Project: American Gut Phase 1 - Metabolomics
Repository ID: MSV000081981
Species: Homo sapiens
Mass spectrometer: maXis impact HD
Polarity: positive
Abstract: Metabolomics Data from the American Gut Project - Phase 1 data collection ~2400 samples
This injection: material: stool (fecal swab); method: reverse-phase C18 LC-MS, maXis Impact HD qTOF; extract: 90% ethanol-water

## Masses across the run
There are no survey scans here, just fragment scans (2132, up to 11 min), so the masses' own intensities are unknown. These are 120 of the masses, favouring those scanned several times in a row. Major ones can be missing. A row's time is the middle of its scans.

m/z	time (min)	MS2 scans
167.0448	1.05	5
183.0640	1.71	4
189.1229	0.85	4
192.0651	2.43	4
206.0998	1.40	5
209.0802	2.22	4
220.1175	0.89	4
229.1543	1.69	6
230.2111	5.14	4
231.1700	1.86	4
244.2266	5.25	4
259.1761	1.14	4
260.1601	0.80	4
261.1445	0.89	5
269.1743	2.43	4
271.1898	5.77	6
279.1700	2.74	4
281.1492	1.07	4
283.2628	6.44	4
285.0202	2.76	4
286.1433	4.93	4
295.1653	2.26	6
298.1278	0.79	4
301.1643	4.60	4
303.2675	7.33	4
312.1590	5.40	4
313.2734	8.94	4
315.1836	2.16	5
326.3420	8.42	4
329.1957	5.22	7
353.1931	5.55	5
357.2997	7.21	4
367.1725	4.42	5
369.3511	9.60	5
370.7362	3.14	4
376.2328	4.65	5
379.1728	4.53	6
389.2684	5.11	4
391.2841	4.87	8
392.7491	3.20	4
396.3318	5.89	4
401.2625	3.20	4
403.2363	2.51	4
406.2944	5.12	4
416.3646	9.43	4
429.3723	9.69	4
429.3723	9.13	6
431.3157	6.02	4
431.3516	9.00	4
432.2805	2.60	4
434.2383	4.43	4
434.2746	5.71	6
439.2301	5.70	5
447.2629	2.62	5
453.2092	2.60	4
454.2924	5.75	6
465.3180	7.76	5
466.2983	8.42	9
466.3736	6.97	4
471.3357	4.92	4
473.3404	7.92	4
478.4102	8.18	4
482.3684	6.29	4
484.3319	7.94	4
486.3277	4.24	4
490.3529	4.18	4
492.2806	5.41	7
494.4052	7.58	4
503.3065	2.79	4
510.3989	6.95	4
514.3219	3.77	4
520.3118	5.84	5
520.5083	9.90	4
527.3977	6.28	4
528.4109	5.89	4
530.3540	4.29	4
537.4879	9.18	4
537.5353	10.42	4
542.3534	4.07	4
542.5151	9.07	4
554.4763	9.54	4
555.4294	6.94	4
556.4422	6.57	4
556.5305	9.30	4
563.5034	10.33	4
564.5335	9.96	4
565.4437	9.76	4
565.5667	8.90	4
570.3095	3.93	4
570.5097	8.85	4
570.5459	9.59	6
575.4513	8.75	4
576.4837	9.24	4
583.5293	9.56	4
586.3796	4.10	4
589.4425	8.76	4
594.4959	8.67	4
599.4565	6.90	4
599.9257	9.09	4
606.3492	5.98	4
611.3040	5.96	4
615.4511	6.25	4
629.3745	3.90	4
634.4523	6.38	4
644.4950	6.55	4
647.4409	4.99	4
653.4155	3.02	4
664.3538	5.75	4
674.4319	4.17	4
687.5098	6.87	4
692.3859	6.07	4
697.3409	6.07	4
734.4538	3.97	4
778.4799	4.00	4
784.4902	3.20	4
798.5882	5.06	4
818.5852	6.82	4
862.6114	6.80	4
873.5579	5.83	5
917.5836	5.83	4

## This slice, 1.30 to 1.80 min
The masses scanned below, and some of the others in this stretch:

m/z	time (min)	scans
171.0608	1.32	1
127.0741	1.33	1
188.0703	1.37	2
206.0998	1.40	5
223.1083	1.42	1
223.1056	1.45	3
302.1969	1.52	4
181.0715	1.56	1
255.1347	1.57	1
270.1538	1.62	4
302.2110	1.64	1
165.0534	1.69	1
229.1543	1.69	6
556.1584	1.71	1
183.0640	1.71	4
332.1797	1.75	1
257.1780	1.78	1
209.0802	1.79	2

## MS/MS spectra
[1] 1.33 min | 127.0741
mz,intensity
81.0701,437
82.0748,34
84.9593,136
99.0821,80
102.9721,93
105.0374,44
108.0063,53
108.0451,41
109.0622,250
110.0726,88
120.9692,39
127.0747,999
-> Mass differences fit H2O to 109.0622. Low-mass fragments fit 81.0701 C6H9+. No formula scored well. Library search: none.

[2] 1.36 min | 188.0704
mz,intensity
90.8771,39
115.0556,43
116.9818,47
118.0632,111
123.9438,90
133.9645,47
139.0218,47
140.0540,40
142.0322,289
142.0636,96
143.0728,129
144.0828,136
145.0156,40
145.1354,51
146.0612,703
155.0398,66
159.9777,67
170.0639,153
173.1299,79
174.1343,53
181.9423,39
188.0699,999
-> The ion is C11H10NO2+.

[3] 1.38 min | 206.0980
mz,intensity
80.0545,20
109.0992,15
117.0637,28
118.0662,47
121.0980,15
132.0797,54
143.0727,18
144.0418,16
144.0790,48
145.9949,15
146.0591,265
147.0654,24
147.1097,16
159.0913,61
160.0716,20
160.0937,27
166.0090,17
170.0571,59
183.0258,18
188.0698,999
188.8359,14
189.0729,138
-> Low-mass fragments fit 132.0797 C9H10N+. No formula scored well. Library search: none.

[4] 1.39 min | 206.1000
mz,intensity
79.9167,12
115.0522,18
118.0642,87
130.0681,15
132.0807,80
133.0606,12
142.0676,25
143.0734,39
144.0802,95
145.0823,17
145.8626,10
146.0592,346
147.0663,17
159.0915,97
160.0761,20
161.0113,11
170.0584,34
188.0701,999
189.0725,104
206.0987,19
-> Low-mass fragments fit 144.0802 C10H10N+, 132.0807 C9H10N+, 118.0642 C8H8N+. No formula scored well. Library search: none.

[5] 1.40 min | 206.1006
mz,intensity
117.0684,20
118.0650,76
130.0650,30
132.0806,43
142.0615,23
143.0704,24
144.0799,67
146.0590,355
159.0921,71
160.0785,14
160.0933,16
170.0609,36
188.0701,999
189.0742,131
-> Low-mass fragments fit 144.0799 C10H10N+, 118.0650 C8H8N+. No formula scored well. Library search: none.

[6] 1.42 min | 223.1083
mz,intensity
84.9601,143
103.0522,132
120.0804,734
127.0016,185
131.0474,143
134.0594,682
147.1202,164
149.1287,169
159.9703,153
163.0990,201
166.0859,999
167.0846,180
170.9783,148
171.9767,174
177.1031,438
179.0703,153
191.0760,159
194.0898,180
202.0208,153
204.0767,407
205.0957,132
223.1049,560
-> The ion is C11H15N2O3+. This scan alone may not settle the call.

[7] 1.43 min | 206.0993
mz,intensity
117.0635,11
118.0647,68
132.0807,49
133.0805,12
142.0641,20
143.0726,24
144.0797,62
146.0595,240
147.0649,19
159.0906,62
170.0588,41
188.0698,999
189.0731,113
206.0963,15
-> Low-mass fragments fit 144.0797 C10H10N+, 118.0647 C8H8N+. No formula scored well. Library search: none.

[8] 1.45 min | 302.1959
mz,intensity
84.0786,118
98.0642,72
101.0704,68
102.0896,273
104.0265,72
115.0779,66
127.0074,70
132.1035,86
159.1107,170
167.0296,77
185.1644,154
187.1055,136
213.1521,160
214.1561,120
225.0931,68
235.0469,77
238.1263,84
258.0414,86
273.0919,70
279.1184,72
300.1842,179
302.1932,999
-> The ion is C15H28NO5+. This scan alone may not settle the call.

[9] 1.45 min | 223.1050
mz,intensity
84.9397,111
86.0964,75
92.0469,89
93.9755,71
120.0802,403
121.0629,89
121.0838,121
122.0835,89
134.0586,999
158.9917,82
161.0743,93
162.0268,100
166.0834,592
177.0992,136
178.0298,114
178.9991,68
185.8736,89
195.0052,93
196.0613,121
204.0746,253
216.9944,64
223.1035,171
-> Mass differences fit CH2O2 to 177.0992. Low-mass fragments fit 86.0964 C5H12N+. No formula scored well. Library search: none.

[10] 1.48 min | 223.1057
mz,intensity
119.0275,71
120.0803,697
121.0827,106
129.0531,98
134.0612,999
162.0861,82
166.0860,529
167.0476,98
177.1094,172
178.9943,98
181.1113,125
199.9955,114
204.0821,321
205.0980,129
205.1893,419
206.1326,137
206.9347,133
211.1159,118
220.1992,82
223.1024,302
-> Low-mass fragments fit 166.0860 C9H12NO2+, 120.0803 C8H10N+. Often a marker: 120.0803 (phenylalanine immonium); isomers are possible. No formula scored well. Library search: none.

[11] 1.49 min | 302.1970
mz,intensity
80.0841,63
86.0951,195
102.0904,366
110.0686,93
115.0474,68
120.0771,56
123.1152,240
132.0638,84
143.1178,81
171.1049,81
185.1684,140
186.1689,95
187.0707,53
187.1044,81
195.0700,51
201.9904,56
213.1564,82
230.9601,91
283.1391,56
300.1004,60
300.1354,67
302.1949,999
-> The ion is C15H28NO5+. This scan alone may not settle the call.

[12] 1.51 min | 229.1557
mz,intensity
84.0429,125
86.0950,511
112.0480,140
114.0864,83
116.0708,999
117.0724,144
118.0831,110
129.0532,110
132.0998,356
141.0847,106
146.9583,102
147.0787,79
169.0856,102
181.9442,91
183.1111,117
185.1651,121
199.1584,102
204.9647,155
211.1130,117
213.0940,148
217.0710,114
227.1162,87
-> Mass differences fit CO2 to 185.1651. Low-mass fragments fit 169.0856 C9H13O3+. No formula scored well. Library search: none.

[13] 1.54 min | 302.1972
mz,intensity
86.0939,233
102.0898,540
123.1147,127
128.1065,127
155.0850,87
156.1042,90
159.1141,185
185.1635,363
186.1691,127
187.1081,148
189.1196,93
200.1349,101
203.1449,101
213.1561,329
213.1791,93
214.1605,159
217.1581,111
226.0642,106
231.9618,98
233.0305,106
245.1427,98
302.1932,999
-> Best ion formula, uncertain: C15H28NO5+. This scan alone may not settle the call.

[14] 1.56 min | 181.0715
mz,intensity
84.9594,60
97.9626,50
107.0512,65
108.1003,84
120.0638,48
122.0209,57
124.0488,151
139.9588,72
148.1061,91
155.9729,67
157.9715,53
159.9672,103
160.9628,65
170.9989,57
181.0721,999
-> The ion is C7H9N4O2+. This scan alone may not settle the call.

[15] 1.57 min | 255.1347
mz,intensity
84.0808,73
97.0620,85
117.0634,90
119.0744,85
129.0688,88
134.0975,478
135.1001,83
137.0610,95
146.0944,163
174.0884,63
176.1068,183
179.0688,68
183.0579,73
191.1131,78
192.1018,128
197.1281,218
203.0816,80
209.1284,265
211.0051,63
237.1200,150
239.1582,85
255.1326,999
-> Best ion formula, uncertain: C12H19N2O4+. This scan alone may not settle the call.

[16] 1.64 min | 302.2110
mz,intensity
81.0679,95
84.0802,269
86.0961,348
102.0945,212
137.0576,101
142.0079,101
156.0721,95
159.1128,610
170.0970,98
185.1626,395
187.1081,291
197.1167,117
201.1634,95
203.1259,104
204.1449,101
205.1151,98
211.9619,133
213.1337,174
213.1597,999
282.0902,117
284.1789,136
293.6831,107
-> Low-mass fragments fit 86.0961 C5H12N+, 84.0802 C5H10N+. Often a marker: 86.0961 (leucine or isoleucine immonium), 84.0802 (lysine or pipecolate immonium); isomers are possible. No formula scored well. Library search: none.

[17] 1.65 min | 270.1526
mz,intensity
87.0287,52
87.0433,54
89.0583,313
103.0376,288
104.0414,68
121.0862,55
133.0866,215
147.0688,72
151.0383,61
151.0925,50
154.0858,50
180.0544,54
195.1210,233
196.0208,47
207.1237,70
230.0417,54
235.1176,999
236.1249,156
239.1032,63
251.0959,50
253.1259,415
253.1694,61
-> Mass differences fit NH3 to 253.1259, C2H5NO2 to 195.1210. Low-mass fragments fit 154.0858 C8H12NO2+, 87.0433 C4H7O2+. No formula scored well. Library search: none.

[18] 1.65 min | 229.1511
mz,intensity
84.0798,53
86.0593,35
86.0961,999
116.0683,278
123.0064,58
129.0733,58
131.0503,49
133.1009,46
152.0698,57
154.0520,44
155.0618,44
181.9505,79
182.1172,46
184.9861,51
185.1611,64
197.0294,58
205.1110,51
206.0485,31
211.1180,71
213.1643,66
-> Low-mass fragments fit 86.0961 C5H12N+. Often a marker: 86.0961 (leucine or isoleucine immonium); isomers are possible. No formula scored well. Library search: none.

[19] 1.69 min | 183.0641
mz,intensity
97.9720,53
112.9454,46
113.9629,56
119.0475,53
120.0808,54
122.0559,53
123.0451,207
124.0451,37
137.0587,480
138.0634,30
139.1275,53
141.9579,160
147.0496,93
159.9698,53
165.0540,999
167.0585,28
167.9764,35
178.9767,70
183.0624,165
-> Best ion formula, uncertain: C9H11O4+. This scan alone may not settle the call. Estimated probability 0.88.
Ranked candidates for C9H10O4 [M+H]+: 0.32 3,5-Dihydroxyphenylpropionoic acid, O=C(O)CCc1cc(O)cc(O)c1; 0.10 Dihydrocaffeic acid, O=C(O)CCc1ccc(O)c(O)c1; 0.58 none of these
Peaks: 137.0587 = C8H9O2+ (loss of CH2O2); 165.0540 = C9H9O3+ (loss of H2O); 183.0624 = C9H11O4+ precursor

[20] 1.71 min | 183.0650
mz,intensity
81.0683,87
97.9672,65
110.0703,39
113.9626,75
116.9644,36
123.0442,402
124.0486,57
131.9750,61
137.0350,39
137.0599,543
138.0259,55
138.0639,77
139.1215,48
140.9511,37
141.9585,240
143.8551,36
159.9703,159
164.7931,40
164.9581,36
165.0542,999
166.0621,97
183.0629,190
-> Best ion formula, uncertain: C9H11O4+. This scan alone may not settle the call. Estimated probability 0.90.
Ranked candidates for C9H10O4 [M+H]+: 0.32 3,5-Dihydroxyphenylpropionoic acid, O=C(O)CCc1cc(O)cc(O)c1; 0.10 Dihydrocaffeic acid, O=C(O)CCc1ccc(O)c(O)c1; 0.58 none of these
Peaks: 123.0442 = C7H7O2+ (loss of C2H4O2); 137.0599 = C8H9O2+ (loss of CH2O2); 165.0542 = C9H9O3+ (loss of H2O); 183.0629 = C9H11O4+ precursor

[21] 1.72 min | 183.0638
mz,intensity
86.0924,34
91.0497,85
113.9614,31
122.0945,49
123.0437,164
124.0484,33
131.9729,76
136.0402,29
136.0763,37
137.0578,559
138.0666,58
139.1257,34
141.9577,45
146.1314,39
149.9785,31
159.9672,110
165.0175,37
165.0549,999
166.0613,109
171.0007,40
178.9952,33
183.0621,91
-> Mass differences fit CH2O2 to 137.0578. Low-mass fragments fit 123.0437 C7H7O2+. No formula scored well. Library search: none.

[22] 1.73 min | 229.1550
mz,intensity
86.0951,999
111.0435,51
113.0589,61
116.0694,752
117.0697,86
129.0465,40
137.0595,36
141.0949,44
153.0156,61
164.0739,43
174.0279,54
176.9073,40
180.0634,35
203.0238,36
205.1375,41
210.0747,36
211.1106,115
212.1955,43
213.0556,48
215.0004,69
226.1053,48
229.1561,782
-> Low-mass fragments fit 116.0694 C5H10NO2+, 113.0589 C6H9O2+, 111.0435 C6H7O2+. No formula scored well. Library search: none.

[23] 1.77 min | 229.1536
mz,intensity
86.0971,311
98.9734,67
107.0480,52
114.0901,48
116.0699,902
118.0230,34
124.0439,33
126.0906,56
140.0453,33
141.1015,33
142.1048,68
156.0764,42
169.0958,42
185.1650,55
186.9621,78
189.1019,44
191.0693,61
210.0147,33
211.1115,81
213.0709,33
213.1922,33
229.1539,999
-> C11H21N2O3+; most likely C11H20N2O3 as [M+H]+. No structure assigned. Estimated probability 0.91. Likely class: Carboxylic acids and derivatives. This scan alone may not settle the call.
Ranked candidates for C11H20N2O3 [M+H]+: 0.19 H-Ile-Pro-OH, CCC(C)C(N)C(=O)N1CCCC1C(=O)O; 0.08 Leucylproline, CC(C)CC(N)C(=O)N1CCCC1C(=O)O; 0.73 none of these
Peaks: 107.0480 = C7H7O+; 114.0901 = C6H12NO+ (loss of C5H9NO2); 116.0699 = C5H10NO2+ (loss of C6H11NO); 126.0906 = C7H12NO+ (loss of C4H9NO2); 169.0958 = C8H13N2O2+ (loss of C3H8O); 229.1539 = C11H21N2O3+ precursor

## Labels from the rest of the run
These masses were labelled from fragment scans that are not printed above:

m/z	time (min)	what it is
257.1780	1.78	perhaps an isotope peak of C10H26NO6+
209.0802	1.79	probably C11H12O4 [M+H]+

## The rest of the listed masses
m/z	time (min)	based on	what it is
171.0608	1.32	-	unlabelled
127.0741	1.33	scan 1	unlabelled
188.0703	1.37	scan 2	probably C11H10NO2+
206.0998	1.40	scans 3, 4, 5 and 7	unlabelled
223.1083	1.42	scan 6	probably C11H15N2O3+
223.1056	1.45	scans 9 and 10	unlabelled
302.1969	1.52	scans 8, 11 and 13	probably C15H28NO5+
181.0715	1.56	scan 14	probably C7H9N4O2+
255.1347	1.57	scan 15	tentatively C12H19N2O4+
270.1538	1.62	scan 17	unlabelled
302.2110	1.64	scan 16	unlabelled
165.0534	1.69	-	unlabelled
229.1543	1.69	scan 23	probably C11H20N2O3 [M+H]+
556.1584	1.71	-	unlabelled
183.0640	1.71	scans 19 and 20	tentatively C9H11O4+
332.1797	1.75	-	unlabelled